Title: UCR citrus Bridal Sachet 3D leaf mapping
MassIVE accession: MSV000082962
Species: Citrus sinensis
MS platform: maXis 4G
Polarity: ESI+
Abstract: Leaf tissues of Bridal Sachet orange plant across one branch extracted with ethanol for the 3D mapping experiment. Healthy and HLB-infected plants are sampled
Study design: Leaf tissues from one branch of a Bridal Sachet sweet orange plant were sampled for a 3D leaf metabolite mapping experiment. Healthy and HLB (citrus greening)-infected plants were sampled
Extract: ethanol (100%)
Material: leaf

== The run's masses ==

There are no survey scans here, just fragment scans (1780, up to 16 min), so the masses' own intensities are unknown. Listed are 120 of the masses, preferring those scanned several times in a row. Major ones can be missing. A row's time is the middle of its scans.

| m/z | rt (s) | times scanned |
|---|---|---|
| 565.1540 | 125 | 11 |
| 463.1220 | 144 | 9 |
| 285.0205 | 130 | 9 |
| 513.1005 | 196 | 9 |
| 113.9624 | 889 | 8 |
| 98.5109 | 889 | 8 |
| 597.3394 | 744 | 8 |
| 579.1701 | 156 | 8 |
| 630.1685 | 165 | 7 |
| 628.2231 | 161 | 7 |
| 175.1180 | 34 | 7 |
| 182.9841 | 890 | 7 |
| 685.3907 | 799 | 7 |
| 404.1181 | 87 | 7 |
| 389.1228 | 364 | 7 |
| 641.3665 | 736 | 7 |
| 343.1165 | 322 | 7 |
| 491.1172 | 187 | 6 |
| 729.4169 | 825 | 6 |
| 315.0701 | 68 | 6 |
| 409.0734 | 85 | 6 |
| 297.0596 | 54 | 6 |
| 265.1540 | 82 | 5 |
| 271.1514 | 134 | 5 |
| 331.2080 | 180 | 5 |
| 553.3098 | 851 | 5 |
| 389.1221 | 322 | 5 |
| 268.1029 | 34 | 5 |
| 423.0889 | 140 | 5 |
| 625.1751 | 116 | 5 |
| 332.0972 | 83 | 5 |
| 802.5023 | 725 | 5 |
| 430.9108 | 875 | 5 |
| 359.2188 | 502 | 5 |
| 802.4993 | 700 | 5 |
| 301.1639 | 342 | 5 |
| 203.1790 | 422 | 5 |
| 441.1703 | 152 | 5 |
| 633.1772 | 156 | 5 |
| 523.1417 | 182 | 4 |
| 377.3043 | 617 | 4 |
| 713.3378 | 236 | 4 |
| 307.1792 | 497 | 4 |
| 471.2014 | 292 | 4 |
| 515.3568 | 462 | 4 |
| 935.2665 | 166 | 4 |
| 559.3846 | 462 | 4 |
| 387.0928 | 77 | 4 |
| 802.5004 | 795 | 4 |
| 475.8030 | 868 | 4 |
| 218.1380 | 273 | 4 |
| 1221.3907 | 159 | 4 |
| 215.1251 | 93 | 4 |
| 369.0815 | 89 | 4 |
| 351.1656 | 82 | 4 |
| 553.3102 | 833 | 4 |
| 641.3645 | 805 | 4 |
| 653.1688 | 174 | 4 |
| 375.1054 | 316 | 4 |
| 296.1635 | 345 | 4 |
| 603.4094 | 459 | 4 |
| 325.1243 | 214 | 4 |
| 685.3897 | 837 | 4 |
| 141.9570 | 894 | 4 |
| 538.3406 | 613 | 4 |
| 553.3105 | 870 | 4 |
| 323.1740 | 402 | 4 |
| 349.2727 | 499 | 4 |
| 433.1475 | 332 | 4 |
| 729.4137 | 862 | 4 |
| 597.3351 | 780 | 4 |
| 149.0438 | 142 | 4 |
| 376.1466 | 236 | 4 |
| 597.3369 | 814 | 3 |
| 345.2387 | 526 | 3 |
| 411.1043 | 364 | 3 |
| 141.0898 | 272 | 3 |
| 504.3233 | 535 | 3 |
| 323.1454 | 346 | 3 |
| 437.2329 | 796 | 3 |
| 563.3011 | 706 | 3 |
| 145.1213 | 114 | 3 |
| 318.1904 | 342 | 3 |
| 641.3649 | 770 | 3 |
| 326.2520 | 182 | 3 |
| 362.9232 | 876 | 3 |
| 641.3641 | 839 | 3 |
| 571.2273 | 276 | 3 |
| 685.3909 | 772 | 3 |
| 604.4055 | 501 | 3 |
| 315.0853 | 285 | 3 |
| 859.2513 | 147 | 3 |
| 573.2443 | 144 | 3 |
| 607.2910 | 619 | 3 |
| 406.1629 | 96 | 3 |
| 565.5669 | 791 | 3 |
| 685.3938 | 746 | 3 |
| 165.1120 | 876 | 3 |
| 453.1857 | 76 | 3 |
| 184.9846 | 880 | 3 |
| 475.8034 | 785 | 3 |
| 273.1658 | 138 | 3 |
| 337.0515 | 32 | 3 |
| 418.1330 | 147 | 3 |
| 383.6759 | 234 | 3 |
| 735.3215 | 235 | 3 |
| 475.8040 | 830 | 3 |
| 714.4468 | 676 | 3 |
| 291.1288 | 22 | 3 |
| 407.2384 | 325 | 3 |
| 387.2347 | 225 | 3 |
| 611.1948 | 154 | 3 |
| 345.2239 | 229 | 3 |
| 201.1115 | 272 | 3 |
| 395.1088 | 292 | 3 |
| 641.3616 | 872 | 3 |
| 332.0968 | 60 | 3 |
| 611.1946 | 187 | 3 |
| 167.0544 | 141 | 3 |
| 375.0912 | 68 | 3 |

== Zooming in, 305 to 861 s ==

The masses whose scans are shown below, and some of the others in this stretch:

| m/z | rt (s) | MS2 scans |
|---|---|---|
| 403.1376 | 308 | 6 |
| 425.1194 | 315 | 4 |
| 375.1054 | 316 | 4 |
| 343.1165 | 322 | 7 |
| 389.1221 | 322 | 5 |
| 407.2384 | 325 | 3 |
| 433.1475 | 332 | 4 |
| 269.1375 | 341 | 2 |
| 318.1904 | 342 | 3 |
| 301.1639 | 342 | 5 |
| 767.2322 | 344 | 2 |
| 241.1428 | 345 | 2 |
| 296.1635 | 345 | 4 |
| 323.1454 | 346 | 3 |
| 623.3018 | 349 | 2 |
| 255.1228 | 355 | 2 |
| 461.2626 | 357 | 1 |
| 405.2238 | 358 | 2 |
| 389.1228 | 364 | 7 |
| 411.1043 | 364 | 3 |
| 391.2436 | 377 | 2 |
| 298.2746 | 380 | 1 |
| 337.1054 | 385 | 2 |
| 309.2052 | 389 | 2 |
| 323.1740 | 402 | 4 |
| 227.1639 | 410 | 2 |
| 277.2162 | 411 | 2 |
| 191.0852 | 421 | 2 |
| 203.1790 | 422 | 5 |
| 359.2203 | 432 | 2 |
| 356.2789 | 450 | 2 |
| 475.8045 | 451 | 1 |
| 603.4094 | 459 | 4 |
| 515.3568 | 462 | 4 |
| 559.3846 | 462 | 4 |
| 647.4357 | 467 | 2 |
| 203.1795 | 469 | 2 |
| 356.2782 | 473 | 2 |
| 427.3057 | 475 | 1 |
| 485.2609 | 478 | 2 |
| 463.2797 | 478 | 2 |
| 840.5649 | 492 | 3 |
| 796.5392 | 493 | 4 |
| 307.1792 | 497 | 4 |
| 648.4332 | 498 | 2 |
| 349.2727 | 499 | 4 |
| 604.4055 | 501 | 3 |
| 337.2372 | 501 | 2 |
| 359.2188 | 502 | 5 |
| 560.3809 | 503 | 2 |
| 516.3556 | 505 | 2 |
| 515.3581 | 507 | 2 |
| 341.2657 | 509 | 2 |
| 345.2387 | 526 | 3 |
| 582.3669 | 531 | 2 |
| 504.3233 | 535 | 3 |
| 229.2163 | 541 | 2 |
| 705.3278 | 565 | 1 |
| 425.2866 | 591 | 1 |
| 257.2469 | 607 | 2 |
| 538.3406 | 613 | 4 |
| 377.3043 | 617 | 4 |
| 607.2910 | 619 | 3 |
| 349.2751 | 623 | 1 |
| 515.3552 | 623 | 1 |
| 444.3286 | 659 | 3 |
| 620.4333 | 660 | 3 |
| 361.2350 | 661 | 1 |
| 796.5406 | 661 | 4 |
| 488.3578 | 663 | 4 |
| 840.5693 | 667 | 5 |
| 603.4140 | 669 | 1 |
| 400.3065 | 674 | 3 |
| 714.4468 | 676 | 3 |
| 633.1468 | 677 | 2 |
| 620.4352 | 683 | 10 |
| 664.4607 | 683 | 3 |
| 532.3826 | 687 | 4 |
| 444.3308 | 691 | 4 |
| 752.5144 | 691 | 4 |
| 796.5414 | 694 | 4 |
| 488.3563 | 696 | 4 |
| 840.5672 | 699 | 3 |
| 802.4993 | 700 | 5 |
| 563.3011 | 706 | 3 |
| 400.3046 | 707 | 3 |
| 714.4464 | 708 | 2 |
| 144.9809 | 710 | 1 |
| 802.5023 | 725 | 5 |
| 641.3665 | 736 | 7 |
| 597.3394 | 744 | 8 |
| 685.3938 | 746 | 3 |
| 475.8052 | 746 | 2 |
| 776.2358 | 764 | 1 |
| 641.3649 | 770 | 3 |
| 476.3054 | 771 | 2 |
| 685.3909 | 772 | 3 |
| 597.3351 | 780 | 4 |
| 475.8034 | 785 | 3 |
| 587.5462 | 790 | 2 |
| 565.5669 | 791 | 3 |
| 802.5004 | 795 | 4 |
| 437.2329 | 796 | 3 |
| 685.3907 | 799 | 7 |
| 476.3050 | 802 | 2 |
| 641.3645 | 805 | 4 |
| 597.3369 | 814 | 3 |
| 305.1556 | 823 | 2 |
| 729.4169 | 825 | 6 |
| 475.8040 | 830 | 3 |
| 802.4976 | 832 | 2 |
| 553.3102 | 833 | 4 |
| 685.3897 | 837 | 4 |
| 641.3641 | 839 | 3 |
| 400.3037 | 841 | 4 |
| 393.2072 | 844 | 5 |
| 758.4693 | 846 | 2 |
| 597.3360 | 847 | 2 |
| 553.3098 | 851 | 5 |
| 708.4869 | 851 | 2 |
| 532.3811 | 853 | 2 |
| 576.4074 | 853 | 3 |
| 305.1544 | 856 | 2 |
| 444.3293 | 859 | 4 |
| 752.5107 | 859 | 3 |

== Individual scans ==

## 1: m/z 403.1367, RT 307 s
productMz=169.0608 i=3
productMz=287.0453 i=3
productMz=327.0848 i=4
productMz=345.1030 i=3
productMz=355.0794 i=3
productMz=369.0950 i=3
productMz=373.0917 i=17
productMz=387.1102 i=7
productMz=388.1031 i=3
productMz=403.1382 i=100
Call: Ion formula probably C21H23O8+.

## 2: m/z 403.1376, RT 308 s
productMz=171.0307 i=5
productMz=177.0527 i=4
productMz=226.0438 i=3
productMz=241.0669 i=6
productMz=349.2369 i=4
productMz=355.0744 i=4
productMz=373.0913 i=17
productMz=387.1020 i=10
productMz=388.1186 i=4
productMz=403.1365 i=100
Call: Composition C21H23O8+; not identified further. This scan alone may not settle the call.

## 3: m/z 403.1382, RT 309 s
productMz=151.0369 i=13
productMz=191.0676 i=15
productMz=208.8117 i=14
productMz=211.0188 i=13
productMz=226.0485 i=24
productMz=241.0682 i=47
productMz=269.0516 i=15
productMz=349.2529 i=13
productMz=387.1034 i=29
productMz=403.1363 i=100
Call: Ion formula probably C21H23O8+.

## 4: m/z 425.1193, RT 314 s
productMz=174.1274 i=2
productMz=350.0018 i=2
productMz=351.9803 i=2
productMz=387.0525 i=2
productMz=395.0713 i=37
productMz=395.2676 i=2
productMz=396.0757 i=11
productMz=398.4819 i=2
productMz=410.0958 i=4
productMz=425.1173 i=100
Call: C21H22NaO8+; most likely C21H22O8 as [M+Na]+. No structure assigned. This scan alone may not settle the call.

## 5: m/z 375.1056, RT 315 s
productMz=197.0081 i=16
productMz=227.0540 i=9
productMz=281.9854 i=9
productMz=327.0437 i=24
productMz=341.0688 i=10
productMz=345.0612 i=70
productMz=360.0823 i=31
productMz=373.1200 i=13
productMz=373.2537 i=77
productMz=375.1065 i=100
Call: Composition C19H19O8+; not identified further. This scan alone may not settle the call.

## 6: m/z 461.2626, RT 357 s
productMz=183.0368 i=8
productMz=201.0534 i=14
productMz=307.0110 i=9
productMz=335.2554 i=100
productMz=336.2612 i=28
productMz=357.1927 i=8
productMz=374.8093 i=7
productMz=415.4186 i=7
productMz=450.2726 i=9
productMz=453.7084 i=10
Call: C23H42O7P+; most likely C23H41O7P as [M+H]+. No structure assigned. This scan alone may not settle the call.
Chance of each structure for C23H41O7P [M+H]+:
27% CCC=CCC=CCC=CCCCCCCCC(=O)OCC(O)COP(=O)(O)OCC
14% CCCCCC=CCC=CCC=CCCCCC(=O)OCC(O)COP(=O)(O)OCC
59% none of these

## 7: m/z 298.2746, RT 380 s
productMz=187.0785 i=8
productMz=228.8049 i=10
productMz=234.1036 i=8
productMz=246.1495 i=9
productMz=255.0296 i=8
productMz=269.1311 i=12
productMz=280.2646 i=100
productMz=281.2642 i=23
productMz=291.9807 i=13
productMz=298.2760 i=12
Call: Composition C18H36NO2+; not identified further.

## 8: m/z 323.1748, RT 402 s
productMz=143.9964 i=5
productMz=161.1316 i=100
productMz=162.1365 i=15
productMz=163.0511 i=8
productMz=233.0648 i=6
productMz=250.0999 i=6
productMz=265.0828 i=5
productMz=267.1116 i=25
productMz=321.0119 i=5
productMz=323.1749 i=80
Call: C20H23N2O2+; most likely C20H22N2O2 as [M+H]+. No structure assigned.
Chance of each structure for C20H22N2O2 [M+H]+:
10% 4-[2-(4-tert-butylphenyl)ethoxy]-1H-quinazolin-2-one, CC(C)(C)c1ccc(CCOc2nc(=O)[nH]c3ccccc23)cc1
5% CC(C)(C)c1ccc(CCOc2ncnc3cc(O)ccc23)cc1 (in silico)
3% CC(C)(C)c1ccc(CCn2c(=O)[nH]c3ccccc3c2=O)cc1 (in silico)
82% none of these

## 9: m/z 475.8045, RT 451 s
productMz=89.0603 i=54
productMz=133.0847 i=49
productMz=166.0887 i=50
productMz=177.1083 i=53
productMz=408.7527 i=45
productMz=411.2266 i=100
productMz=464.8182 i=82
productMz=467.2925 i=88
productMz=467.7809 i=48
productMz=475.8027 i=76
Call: Fragments with one fitting formula: 89.0603 C4H9O2+. No formula scored well. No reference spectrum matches.

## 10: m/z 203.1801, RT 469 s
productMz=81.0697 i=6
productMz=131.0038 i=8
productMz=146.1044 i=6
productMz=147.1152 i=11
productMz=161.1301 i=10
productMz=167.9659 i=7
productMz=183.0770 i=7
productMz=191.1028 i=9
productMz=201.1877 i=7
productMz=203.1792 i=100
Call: Ion formula probably C15H23+.

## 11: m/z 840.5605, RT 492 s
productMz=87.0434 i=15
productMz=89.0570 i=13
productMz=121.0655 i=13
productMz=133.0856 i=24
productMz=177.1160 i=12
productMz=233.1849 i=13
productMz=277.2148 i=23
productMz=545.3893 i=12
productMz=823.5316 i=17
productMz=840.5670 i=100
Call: Mass differences fit NH3 to 823.5316. Ion formula probably C42H82NO15+. The call may need more than this one scan.

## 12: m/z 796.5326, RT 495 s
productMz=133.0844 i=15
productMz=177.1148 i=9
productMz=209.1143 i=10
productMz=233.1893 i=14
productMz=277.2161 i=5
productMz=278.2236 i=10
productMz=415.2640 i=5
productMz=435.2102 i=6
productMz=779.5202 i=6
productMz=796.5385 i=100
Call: Ion formula probably C40H78NO14+. This scan alone may not settle the call.
Chance of each structure for C40H74O14 [M+NH4]+:
13% Triton X-100.13, CC(C)(C)CC(C)(C)c1ccc(OCCOCCOCCOCCOCCOCCOCCOCCOCCOCCOCCOCCOCCO)cc1
7% CCCCCCCCc1ccc(OCCOCCOCCOCCOCCOCCOCCOCCOCCOCCOCCOCCOCCO)cc1
80% none of these

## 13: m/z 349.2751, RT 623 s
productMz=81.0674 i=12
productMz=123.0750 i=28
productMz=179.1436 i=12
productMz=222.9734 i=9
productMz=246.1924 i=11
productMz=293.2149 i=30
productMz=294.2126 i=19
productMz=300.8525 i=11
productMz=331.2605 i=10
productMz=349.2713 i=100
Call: Ion formula probably C22H37O3+. This scan alone may not settle the call.

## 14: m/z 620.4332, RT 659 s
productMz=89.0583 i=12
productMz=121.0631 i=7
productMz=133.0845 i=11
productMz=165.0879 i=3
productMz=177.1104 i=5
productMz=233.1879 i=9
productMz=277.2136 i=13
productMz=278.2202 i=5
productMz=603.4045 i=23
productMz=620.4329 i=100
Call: Mass differences fit NH3 to 603.4045. [M+NH4]+ of C32H58O10; best candidate, uncertain: Igepal CA, CC(C)(C)CC(C)(C)c1ccc(OCCOCCOCCOCCOCCOCCOCCOCCOCCO)cc1. This scan alone may not settle the call.
Chance of each structure for C32H58O10 [M+NH4]+:
54% Igepal CA, CC(C)(C)CC(C)(C)c1ccc(OCCOCCOCCOCCOCCOCCOCCOCCOCCO)cc1
12% CCCCCCCCc1ccc(OCCOCCOCCOCCOCCOCCOCCOCCOCCO)cc1
34% none of these

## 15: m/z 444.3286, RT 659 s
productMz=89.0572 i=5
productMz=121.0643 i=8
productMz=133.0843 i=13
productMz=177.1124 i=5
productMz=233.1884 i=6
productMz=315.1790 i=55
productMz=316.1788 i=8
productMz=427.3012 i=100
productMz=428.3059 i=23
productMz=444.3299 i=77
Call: Mass differences fit NH3 to 427.3012. Peaks explained: 427.3012 C24H43O6+, 315.1790 C16H27O6+. Likely CC(C)(C)CC(C)(C)c1ccc(OCCOCCOCCOCCOCCO)cc1 (C24H42O6, [M+NH4]+).
Chance of each structure for C24H42O6 [M+NH4]+:
74% CC(C)(C)CC(C)(C)c1ccc(OCCOCCOCCOCCOCCO)cc1
5% CCCCCC(C)(C)c1ccc(OCCOCCOCCOCCOCCO)cc1
21% none of these

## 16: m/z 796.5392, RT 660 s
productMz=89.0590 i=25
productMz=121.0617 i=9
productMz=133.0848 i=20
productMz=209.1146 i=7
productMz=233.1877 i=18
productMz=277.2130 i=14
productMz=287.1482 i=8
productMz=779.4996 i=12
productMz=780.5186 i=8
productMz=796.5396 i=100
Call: Ion formula probably C40H78NO14+. This scan alone may not settle the call.
Chance of each structure for C40H74O14 [M+NH4]+:
11% Triton X-100.13, CC(C)(C)CC(C)(C)c1ccc(OCCOCCOCCOCCOCCOCCOCCOCCOCCOCCOCCOCCOCCO)cc1
8% CCCCCCCCc1ccc(OCCOCCOCCOCCOCCOCCOCCOCCOCCOCCOCCOCCOCCO)cc1
81% none of these

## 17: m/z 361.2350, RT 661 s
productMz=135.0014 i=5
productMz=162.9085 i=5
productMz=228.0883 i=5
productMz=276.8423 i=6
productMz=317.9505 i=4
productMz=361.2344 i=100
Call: Ion formula probably C20H34NaO4+.

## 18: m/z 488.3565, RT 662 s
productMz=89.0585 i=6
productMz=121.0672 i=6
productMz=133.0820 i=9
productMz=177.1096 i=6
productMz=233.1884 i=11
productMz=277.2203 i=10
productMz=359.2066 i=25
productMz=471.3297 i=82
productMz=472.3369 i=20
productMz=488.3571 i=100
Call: Mass differences fit NH3 to 471.3297. Likely CC(C)(C)CC(C)(C)c1ccc(OCCOCCOCCOCCOCCOCCO)cc1 (C26H46O7, [M+NH4]+).
Chance of each structure for C26H46O7 [M+NH4]+:
75% CC(C)(C)CC(C)(C)c1ccc(OCCOCCOCCOCCOCCOCCO)cc1
25% none of these

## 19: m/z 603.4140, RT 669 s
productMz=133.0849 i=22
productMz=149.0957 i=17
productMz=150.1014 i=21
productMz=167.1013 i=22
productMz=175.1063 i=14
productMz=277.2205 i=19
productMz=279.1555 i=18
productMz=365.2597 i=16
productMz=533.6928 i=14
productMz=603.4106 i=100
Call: Ion formula probably C32H59O10+. This scan alone may not settle the call. Much of the strong signal is not assigned to this ion.

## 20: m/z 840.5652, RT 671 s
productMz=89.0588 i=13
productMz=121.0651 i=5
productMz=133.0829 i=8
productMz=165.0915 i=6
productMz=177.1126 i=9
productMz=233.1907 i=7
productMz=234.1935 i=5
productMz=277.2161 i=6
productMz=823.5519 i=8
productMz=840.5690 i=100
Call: Ion formula probably C42H82NO15+. This scan alone may not settle the call.
Chance of each structure for C42H78O15 [M+NH4]+:
10% CCCCCCCCc1ccc(OCCOCCOCCOCCOCCOCCOCCOCCOCCOCCOCCOCCOCCOCCO)cc1
5% Triton X-100.14, CC(C)(C)CC(C)(C)c1ccc(OCCOCCOCCOCCOCCOCCOCCOCCOCCOCCOCCOCCOCCOCCO)cc1
85% none of these

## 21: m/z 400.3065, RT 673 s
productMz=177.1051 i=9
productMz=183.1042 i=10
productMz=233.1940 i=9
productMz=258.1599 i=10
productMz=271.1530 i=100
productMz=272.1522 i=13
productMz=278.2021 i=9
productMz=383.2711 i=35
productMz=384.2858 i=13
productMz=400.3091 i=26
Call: Ion formula probably C22H42NO5+.
Chance of each structure for C22H38O5 [M+NH4]+:
25% Unoprostone, CCCCCCCC(=O)CCC1C(O)CC(O)C1CC=CCCCC(=O)O
75% none of these

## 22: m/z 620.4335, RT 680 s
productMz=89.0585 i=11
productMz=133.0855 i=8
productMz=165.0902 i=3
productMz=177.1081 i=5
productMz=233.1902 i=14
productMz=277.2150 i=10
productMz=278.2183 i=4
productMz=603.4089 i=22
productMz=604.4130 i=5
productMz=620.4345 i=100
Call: Mass differences fit NH3 to 603.4089. [M+NH4]+ of C32H58O10; best candidate, uncertain: Igepal CA, CC(C)(C)CC(C)(C)c1ccc(OCCOCCOCCOCCOCCOCCOCCOCCOCCO)cc1.
Chance of each structure for C32H58O10 [M+NH4]+:
58% Igepal CA, CC(C)(C)CC(C)(C)c1ccc(OCCOCCOCCOCCOCCOCCOCCOCCOCCO)cc1
13% CCCCCCCCc1ccc(OCCOCCOCCOCCOCCOCCOCCOCCOCCO)cc1
29% none of these

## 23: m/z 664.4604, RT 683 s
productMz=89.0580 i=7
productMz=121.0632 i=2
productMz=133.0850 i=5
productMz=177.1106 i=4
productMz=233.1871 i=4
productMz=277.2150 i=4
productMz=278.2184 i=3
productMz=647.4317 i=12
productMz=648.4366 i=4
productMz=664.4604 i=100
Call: Mass differences fit NH3 to 647.4317. Fragment formulas: 647.4317 C34H63O11+, 133.0850 C6H13O3+, 89.0580 C4H9O2+. [M+NH4]+ of C34H62O11; best candidate, uncertain: Oxtoxynol-10, CC(C)(C)CC(C)(C)c1ccc(OCCOCCOCCOCCOCCOCCOCCOCCOCCOCCO)cc1.
Chance of each structure for C34H62O11 [M+NH4]+:
59% Oxtoxynol-10, CC(C)(C)CC(C)(C)c1ccc(OCCOCCOCCOCCOCCOCCOCCOCCOCCOCCO)cc1
10% CCCCCCCCc1ccc(OCCOCCOCCOCCOCCOCCOCCOCCOCCOCCO)cc1
4% CCCCCC(C)(C)c1ccc(OCCOCCOCCOCCOCCOCCOCCOCCOCCOCCO)cc1
27% none of these

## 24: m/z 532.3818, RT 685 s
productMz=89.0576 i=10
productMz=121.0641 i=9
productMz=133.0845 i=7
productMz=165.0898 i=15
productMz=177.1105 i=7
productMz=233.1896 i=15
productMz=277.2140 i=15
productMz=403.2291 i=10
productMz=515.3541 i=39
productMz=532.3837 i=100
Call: Mass differences fit NH3 to 515.3541. Assigned product ions: 515.3541 C28H51O8+, 403.2291 C20H35O8+, 277.2140 C18H29O2+, 233.1896 C16H25O+, 165.0898 C10H13O2+, 121.0641 C8H9O+. Likely CC(C)(C)CC(C)(C)c1ccc(OCCOCCOCCOCCOCCOCCOCCO)cc1 (C28H50O8, [M+NH4]+). Likely class: Benzene and substituted derivatives.
Chance of each structure for C28H50O8 [M+NH4]+:
74% CC(C)(C)CC(C)(C)c1ccc(OCCOCCOCCOCCOCCOCCOCCO)cc1
4% CCCCCC(C)(C)c1ccc(OCCOCCOCCOCCOCCOCCOCCO)cc1
22% none of these

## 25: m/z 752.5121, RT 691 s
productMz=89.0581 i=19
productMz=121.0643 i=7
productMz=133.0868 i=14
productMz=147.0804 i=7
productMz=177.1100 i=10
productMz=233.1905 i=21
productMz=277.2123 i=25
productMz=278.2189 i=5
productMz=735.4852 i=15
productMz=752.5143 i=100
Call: Mass differences fit NH3 to 735.4852. C38H74NO13+; most likely C38H70O13 as [M+NH4]+. No structure assigned. This scan alone may not settle the call.
Chance of each structure for C38H70O13 [M+NH4]+:
42% CC(C)(C)CC(C)(C)c1ccc(OCCOCCOCCOCCOCCOCCOCCOCCOCCOCCOCCOCCO)cc1
12% CCCCCCCCc1ccc(OCCOCCOCCOCCOCCOCCOCCOCCOCCOCCOCCOCCO)cc1
46% none of these

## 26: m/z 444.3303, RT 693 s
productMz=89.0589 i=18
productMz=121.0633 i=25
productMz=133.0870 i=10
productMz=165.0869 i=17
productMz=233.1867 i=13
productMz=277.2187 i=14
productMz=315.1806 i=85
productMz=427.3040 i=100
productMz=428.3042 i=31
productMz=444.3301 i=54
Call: Mass differences fit NH3 to 427.3040. Likely CC(C)(C)CC(C)(C)c1ccc(OCCOCCOCCOCCOCCO)cc1 (C24H42O6, [M+NH4]+). Likely class: Benzene and substituted derivatives. This scan alone may not settle the call.
Chance of each structure for C24H42O6 [M+NH4]+:
72% CC(C)(C)CC(C)(C)c1ccc(OCCOCCOCCOCCOCCO)cc1
28% none of these

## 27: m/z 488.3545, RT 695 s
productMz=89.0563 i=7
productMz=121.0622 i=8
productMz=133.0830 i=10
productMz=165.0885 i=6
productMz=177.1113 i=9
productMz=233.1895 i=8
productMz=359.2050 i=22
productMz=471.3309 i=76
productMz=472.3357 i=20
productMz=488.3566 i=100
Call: Assigned ions: 471.3309 C26H47O7+, 359.2050 C18H31O7+. Likely CC(C)(C)CC(C)(C)c1ccc(OCCOCCOCCOCCOCCOCCO)cc1 (C26H46O7, [M+NH4]+).
Chance of each structure for C26H46O7 [M+NH4]+:
75% CC(C)(C)CC(C)(C)c1ccc(OCCOCCOCCOCCOCCOCCO)cc1
25% none of these

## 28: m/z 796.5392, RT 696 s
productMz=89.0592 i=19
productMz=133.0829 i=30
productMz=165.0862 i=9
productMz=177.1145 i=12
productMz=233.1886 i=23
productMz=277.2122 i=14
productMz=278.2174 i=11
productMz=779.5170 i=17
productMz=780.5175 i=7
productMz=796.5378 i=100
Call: Ion formula probably C40H78NO14+. This scan alone may not settle the call.
Chance of each structure for C40H74O14 [M+NH4]+:
13% Triton X-100.13, CC(C)(C)CC(C)(C)c1ccc(OCCOCCOCCOCCOCCOCCOCCOCCOCCOCCOCCOCCOCCO)cc1
12% CCCCCCCCc1ccc(OCCOCCOCCOCCOCCOCCOCCOCCOCCOCCOCCOCCOCCO)cc1
75% none of these

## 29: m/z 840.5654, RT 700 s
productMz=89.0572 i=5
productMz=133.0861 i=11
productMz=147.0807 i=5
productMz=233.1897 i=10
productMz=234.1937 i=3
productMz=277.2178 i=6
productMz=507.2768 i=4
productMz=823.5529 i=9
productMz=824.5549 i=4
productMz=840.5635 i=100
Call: Composition C42H82NO15+; not identified further. This scan alone may not settle the call.

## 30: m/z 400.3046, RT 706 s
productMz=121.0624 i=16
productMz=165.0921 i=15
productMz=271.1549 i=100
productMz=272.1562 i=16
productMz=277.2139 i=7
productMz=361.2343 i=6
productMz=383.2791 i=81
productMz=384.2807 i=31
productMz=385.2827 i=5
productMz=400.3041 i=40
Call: Mass differences fit NH3 to 383.2791. [M+NH4]+ of C22H38O5; best candidate, uncertain: Triton X-45(n=4), CC(C)(C)CC(C)(C)c1ccc(OCCOCCOCCOCCO)cc1. This scan alone may not settle the call.
Chance of each structure for C22H38O5 [M+NH4]+:
52% Triton X-45(n=4), CC(C)(C)CC(C)(C)c1ccc(OCCOCCOCCOCCO)cc1
48% none of these

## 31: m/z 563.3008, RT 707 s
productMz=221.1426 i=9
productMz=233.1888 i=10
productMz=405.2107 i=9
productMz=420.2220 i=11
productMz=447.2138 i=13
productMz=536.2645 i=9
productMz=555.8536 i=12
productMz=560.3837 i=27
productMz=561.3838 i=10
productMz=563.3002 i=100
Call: No formula scored well. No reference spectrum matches.

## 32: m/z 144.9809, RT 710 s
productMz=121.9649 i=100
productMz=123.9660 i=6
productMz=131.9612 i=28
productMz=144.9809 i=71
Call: Reads as inorganic or metal-containing ion.

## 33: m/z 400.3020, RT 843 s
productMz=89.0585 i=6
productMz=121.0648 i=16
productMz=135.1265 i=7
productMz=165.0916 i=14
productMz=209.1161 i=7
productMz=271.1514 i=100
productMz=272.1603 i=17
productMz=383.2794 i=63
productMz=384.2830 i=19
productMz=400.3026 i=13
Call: Fragments: 383.2794 C22H39O5+, 271.1514 C14H23O5+, 209.1161 C12H17O3+, 165.0916 C10H13O2+, 121.0648 C8H9O+. [M+NH4]+ of C22H38O5; best candidate, uncertain: Triton X-45(n=4), CC(C)(C)CC(C)(C)c1ccc(OCCOCCOCCOCCO)cc1.
Chance of each structure for C22H38O5 [M+NH4]+:
65% Triton X-45(n=4), CC(C)(C)CC(C)(C)c1ccc(OCCOCCOCCOCCO)cc1
3% CCCCCC(C)(C)c1ccc(OCCOCCOCCOCCO)cc1
32% none of these

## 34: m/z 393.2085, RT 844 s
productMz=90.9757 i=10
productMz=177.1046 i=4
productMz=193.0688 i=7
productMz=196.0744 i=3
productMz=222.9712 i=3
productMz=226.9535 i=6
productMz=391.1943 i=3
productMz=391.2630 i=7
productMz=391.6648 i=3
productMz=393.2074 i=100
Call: Ion formula probably C16H34NaO9+. This ion alone may not settle the call.

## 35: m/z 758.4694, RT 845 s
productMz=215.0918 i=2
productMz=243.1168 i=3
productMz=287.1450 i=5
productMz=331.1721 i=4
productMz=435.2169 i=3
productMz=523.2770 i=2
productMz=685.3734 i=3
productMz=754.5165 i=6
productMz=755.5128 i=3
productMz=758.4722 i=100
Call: Composition C32H72NO18+; not identified further. This ion alone may not settle the call.

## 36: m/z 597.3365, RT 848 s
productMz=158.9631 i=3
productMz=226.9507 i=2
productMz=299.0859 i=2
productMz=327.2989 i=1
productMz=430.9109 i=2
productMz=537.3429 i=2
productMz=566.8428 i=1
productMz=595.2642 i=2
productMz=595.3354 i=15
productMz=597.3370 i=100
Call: Composition C30H54KO9+; not identified further. This ion alone may not settle the call.

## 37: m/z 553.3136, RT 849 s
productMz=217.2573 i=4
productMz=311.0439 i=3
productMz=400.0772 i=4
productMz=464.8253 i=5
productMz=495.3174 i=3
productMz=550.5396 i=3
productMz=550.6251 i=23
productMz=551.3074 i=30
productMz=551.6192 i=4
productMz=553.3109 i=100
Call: Ion formula probably C28H50KO8+. This ion alone may not settle the call.

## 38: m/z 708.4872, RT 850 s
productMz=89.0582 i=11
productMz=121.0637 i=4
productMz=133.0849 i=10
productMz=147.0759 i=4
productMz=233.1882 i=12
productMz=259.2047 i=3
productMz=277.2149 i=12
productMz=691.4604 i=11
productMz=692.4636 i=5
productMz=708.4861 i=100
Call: Mass differences fit NH3 to 691.4604. Assigned product ions: 691.4604 C36H67O12+, 277.2149 C18H29O2+, 233.1882 C16H25O+, 89.0582 C4H9O2+. [M+NH4]+ of C36H66O12; best candidate, uncertain: Octoxynol-11, CC(C)(C)CC(C)(C)c1ccc(OCCOCCOCCOCCOCCOCCOCCOCCOCCOCCOCCO)cc1.
Chance of each structure for C36H66O12 [M+NH4]+:
51% Octoxynol-11, CC(C)(C)CC(C)(C)c1ccc(OCCOCCOCCOCCOCCOCCOCCOCCOCCOCCOCCO)cc1
11% CCCCCCCCc1ccc(OCCOCCOCCOCCOCCOCCOCCOCCOCCOCCOCCO)cc1
38% none of these

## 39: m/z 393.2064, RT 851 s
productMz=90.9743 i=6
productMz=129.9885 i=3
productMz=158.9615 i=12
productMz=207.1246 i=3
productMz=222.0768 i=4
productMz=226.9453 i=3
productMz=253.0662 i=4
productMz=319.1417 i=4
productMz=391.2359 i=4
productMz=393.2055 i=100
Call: Composition C16H34NaO9+; not identified further. This ion alone may not settle the call.

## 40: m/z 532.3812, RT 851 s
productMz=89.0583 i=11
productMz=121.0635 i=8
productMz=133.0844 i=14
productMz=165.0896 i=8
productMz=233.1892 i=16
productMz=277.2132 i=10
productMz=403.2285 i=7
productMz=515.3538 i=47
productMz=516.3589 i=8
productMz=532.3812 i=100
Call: Mass differences fit NH3 to 515.3538. Likely CC(C)(C)CC(C)(C)c1ccc(OCCOCCOCCOCCOCCOCCOCCO)cc1 (C28H50O8, [M+NH4]+).
Chance of each structure for C28H50O8 [M+NH4]+:
76% CC(C)(C)CC(C)(C)c1ccc(OCCOCCOCCOCCOCCOCCOCCO)cc1
4% CCCCCC(C)(C)c1ccc(OCCOCCOCCOCCOCCOCCOCCO)cc1
20% none of these

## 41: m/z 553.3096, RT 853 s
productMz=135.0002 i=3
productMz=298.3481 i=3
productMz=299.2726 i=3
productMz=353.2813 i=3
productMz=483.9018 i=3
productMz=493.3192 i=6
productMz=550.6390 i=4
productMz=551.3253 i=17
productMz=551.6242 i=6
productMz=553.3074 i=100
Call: Composition C28H50KO8+; not identified further. This ion alone may not settle the call.

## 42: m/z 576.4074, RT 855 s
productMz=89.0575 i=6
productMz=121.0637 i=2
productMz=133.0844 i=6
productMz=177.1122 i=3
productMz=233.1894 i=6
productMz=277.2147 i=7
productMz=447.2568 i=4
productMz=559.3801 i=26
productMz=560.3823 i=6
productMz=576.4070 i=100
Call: Mass differences fit NH3 to 559.3801. Likely Anapoe-X-114, CC(C)(C)CC(C)(C)c1ccc(OCCOCCOCCOCCOCCOCCOCCOCCO)cc1 (C30H54O9, [M+NH4]+). Likely class: Benzene and substituted derivatives.
Chance of each structure for C30H54O9 [M+NH4]+:
75% Anapoe-X-114, CC(C)(C)CC(C)(C)c1ccc(OCCOCCOCCOCCOCCOCCOCCOCCO)cc1
4% CCCCCCCCc1ccc(OCCOCCOCCOCCOCCOCCOCCOCCO)cc1
21% none of these

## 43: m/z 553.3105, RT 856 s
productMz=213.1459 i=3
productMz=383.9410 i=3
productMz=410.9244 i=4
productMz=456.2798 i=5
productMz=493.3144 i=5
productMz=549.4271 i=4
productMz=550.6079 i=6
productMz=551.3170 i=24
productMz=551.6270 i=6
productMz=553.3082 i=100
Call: Composition C28H50KO8+; not identified further. This ion alone may not settle the call.

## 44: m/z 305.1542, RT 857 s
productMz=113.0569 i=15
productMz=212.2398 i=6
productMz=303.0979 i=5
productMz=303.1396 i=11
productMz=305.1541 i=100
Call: Ion formula probably C16H22ClN4+. This scan alone may not settle the call.

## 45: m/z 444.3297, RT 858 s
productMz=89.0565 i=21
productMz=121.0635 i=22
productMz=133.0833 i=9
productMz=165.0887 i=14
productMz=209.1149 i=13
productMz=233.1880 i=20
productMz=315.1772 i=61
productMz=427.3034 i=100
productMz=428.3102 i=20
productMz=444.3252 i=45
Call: Mass differences fit NH3 to 427.3034. Peaks explained: 427.3034 C24H43O6+, 315.1772 C16H27O6+, 233.1880 C16H25O+, 209.1149 C12H17O3+, 121.0635 C8H9O+. Likely CC(C)(C)CC(C)(C)c1ccc(OCCOCCOCCOCCOCCO)cc1 (C24H42O6, [M+NH4]+).
Chance of each structure for C24H42O6 [M+NH4]+:
74% CC(C)(C)CC(C)(C)c1ccc(OCCOCCOCCOCCOCCO)cc1
5% CCCCCC(C)(C)c1ccc(OCCOCCOCCOCCOCCO)cc1
21% none of these

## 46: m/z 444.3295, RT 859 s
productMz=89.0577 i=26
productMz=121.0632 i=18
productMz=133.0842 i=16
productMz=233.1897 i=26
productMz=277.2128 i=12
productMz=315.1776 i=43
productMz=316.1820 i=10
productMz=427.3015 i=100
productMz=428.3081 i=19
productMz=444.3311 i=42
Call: Mass differences fit NH3 to 427.3015. Likely CC(C)(C)CC(C)(C)c1ccc(OCCOCCOCCOCCOCCO)cc1 (C24H42O6, [M+NH4]+).
Chance of each structure for C24H42O6 [M+NH4]+:
73% CC(C)(C)CC(C)(C)c1ccc(OCCOCCOCCOCCOCCO)cc1
5% CCCCCC(C)(C)c1ccc(OCCOCCOCCOCCOCCO)cc1
22% none of these

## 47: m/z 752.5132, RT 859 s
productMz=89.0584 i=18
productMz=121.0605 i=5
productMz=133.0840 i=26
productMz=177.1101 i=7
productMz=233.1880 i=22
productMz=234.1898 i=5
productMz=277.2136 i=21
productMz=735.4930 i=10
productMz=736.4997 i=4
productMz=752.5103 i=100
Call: [M+NH4]+ of C38H70O13; a weak lead is CC(C)(C)CC(C)(C)c1ccc(OCCOCCOCCOCCOCCOCCOCCOCCOCCOCCOCCOCCO)cc1 or something close to it.
Chance of each structure for C38H70O13 [M+NH4]+:
46% CC(C)(C)CC(C)(C)c1ccc(OCCOCCOCCOCCOCCOCCOCCOCCOCCOCCOCCOCCO)cc1
12% CCCCCCCCc1ccc(OCCOCCOCCOCCOCCOCCOCCOCCOCCOCCOCCOCCO)cc1
42% none of these

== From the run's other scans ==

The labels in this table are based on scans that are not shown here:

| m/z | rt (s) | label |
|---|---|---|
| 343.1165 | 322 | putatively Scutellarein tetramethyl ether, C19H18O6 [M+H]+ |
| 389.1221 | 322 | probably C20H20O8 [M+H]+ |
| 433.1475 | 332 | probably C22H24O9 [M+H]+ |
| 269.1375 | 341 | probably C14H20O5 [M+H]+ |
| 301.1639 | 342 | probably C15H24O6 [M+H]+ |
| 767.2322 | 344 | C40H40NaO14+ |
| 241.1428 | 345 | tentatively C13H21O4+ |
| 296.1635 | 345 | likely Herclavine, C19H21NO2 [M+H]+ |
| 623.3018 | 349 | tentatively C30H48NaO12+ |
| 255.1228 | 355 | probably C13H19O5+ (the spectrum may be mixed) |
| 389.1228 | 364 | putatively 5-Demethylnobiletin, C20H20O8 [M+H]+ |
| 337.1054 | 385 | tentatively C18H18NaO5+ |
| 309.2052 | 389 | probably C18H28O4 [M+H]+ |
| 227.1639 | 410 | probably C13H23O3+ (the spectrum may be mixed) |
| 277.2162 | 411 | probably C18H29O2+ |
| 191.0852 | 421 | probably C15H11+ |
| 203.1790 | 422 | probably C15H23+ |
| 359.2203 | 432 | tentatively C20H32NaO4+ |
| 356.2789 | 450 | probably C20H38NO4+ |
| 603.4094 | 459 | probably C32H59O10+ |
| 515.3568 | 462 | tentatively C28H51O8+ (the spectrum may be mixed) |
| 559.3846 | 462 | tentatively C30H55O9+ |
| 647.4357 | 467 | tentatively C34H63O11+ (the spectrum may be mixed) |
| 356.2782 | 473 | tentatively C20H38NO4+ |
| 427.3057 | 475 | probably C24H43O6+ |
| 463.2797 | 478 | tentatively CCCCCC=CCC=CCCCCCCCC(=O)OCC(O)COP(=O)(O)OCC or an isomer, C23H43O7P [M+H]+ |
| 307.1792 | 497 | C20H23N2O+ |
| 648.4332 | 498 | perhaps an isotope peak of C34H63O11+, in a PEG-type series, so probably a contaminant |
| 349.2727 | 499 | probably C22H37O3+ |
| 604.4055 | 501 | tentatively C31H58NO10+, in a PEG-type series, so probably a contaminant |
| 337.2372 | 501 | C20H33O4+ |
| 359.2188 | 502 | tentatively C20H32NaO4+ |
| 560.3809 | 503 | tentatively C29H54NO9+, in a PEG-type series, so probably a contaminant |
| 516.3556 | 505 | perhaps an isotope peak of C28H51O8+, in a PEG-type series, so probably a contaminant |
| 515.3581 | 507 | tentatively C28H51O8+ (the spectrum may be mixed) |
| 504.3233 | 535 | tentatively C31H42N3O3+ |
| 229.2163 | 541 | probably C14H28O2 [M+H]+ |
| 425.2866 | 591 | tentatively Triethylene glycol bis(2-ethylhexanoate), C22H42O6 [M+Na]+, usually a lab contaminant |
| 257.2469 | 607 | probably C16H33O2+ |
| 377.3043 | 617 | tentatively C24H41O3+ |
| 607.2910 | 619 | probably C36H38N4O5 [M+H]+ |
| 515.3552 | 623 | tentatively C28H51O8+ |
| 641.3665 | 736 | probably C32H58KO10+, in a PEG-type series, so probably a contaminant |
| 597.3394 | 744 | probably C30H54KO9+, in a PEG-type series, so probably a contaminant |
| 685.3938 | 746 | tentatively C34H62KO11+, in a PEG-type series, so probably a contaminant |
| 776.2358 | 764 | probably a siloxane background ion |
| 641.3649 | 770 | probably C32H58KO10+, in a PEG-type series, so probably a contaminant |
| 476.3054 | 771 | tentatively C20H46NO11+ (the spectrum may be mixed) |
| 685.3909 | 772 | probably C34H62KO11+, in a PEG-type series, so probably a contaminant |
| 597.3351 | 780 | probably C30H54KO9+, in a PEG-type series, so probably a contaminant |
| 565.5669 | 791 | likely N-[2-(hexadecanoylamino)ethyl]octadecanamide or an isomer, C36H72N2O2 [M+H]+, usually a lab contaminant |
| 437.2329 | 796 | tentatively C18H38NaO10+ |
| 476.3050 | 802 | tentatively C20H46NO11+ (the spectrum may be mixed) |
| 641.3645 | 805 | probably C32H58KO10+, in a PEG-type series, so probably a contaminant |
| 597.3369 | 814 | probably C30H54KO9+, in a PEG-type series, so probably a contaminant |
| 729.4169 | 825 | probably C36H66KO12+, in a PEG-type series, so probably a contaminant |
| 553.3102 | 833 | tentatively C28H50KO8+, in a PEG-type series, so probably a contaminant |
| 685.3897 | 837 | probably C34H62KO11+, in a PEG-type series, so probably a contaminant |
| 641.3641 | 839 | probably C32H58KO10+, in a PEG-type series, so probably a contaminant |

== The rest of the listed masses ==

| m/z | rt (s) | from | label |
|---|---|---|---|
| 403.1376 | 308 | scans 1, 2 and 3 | tentatively C21H23O8+ |
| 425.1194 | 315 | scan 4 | probably C21H22O8 [M+Na]+ |
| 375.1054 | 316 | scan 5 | probably C19H19O8+ |
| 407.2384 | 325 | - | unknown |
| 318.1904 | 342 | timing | probably [M+NH4]+ of the molecule that gives 301.1639 (C15H24O6) |
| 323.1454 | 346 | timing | probably [M+Na]+ of the molecule that gives 301.1639 (C15H24O6) |
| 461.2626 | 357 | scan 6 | probably C23H41O7P [M+H]+ |
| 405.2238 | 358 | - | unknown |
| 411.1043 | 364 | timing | probably [M+Na]+ of the molecule that gives 389.1228 (putatively 5-Demethylnobiletin) |
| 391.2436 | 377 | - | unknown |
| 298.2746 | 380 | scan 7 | C18H36NO2+ |
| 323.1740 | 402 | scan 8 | probably C20H22N2O2 [M+H]+ |
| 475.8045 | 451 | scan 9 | unknown |
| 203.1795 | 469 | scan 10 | tentatively C15H23+ |
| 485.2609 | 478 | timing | probably [M+Na]+ of the molecule that gives 463.2797 (tentatively CCCCCC=CCC=CCCCCCCCC(=O)OCC(O)COP(=O)(O)OCC or an isomer) |
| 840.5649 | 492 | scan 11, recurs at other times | tentatively C42H82NO15+ (perhaps background, or a peak's tail) |
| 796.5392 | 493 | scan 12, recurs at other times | tentatively C40H78NO14+ (perhaps background, or a peak's tail) |
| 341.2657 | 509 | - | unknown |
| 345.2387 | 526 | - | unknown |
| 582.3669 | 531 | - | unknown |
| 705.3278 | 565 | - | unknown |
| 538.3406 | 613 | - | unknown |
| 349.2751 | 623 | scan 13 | tentatively C22H37O3+ |
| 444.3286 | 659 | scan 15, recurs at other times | likely CC(C)(C)CC(C)(C)c1ccc(OCCOCCOCCOCCOCCO)cc1, C24H42O6 [M+NH4]+, usually a lab contaminant (perhaps background, or a peak's tail) |
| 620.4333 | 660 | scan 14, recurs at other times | tentatively Igepal CA, C32H58O10 [M+NH4]+, usually a lab contaminant (perhaps background, or a peak's tail) |
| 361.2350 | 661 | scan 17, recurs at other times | tentatively C20H34NaO4+ (perhaps background, or a peak's tail) |
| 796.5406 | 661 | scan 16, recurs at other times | tentatively C40H78NO14+ (perhaps background, or a peak's tail) |
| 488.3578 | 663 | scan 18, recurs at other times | likely CC(C)(C)CC(C)(C)c1ccc(OCCOCCOCCOCCOCCOCCO)cc1, C26H46O7 [M+NH4]+, usually a lab contaminant (perhaps background, or a peak's tail) |
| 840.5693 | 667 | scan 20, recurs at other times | tentatively C42H82NO15+ (perhaps background, or a peak's tail) |
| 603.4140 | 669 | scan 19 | tentatively C32H59O10+ (the spectrum may be mixed) |
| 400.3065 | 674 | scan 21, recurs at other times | tentatively C22H42NO5+ (perhaps background, or a peak's tail) |
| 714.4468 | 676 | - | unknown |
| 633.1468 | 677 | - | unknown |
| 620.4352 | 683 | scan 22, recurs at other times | tentatively Igepal CA, C32H58O10 [M+NH4]+, usually a lab contaminant (perhaps background, or a peak's tail) |
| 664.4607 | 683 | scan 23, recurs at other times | tentatively Oxtoxynol-10, C34H62O11 [M+NH4]+, usually a lab contaminant (perhaps background, or a peak's tail) |
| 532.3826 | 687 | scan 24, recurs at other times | likely CC(C)(C)CC(C)(C)c1ccc(OCCOCCOCCOCCOCCOCCOCCO)cc1, C28H50O8 [M+NH4]+, usually a lab contaminant (perhaps background, or a peak's tail) |
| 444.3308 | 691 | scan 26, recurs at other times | likely CC(C)(C)CC(C)(C)c1ccc(OCCOCCOCCOCCOCCO)cc1, C24H42O6 [M+NH4]+, usually a lab contaminant (perhaps background, or a peak's tail) |
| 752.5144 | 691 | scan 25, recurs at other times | probably C38H70O13 [M+NH4]+ (perhaps background, or a peak's tail) |
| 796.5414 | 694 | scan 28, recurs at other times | tentatively C40H78NO14+ (perhaps background, or a peak's tail) |
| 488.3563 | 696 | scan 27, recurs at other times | likely CC(C)(C)CC(C)(C)c1ccc(OCCOCCOCCOCCOCCOCCO)cc1, C26H46O7 [M+NH4]+, usually a lab contaminant (perhaps background, or a peak's tail) |
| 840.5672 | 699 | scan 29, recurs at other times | probably C42H82NO15+ (perhaps background, or a peak's tail) |
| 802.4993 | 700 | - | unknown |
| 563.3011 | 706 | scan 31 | unknown |
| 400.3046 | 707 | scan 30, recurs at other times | tentatively Triton X-45(n=4), C22H38O5 [M+NH4]+, usually a lab contaminant (perhaps background, or a peak's tail) |
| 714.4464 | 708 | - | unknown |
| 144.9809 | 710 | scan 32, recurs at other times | probably an inorganic or metal-containing ion (perhaps background, or a peak's tail) |
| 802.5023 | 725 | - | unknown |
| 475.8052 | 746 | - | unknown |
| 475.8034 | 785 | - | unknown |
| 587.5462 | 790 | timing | probably [M+Na]+ of the molecule that gives 565.5669 (likely N-[2-(hexadecanoylamino)ethyl]octadecanamide or an isomer), usually a lab contaminant |
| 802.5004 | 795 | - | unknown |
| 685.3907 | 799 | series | probably an ethoxylated polymer, in a series 44.026 Da apart in neutral mass |
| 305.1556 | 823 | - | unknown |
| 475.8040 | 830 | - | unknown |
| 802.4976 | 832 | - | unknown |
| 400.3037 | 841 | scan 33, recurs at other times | tentatively Triton X-45(n=4), C22H38O5 [M+NH4]+, usually a lab contaminant (perhaps background, or a peak's tail) |
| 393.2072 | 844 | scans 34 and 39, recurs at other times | tentatively C16H34NaO9+ (perhaps background, or a peak's tail) |
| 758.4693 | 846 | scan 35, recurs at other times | probably C32H72NO18+ (perhaps background, or a peak's tail) |
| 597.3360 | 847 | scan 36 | probably C30H54KO9+, in a PEG-type series, so probably a contaminant |
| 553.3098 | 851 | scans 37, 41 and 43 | tentatively C28H50KO8+, in a PEG-type series, so probably a contaminant |
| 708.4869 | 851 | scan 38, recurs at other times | tentatively Octoxynol-11, C36H66O12 [M+NH4]+, usually a lab contaminant (perhaps background, or a peak's tail) |
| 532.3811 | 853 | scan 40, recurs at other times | likely CC(C)(C)CC(C)(C)c1ccc(OCCOCCOCCOCCOCCOCCOCCO)cc1, C28H50O8 [M+NH4]+, usually a lab contaminant (perhaps background, or a peak's tail) |
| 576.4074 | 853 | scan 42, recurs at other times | likely Anapoe-X-114, C30H54O9 [M+NH4]+, usually a lab contaminant (perhaps background, or a peak's tail) |
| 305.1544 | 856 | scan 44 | tentatively C16H22ClN4+ |
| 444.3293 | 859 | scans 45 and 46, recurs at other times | likely CC(C)(C)CC(C)(C)c1ccc(OCCOCCOCCOCCOCCO)cc1, C24H42O6 [M+NH4]+, usually a lab contaminant (perhaps background, or a peak's tail) |
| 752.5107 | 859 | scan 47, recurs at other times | tentatively CC(C)(C)CC(C)(C)c1ccc(OCCOCCOCCOCCOCCOCCOCCOCCOCCOCCOCCOCCO)cc1 or an isomer, C38H70O13 [M+NH4]+, usually a lab contaminant (perhaps background, or a peak's tail) |

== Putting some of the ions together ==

- At 342 s, 3 masses probably come from one molecule, C15H24O6: 301.1639 [M+H]+, 323.1454 [M+Na]+ and 318.1904 [M+NH4]+.
- At 364 s, 2 masses probably come from one molecule, putatively 5-Demethylnobiletin (C20H20O8): 389.1228 [M+H]+ and 411.1043 [M+Na]+.
- At 478 s, 2 masses probably come from one molecule, tentatively CCCCCC=CCC=CCCCCCCCC(=O)OCC(O)COP(=O)(O)OCC or an isomer (C23H43O7P): 463.2797 [M+H]+ and 485.2609 [M+Na]+.
- At 791 s, 2 masses probably come from one molecule, likely N-[2-(hexadecanoylamino)ethyl]octadecanamide or an isomer (C36H72N2O2), usually a lab contaminant: 565.5669 [M+H]+ and 587.5462 [M+Na]+.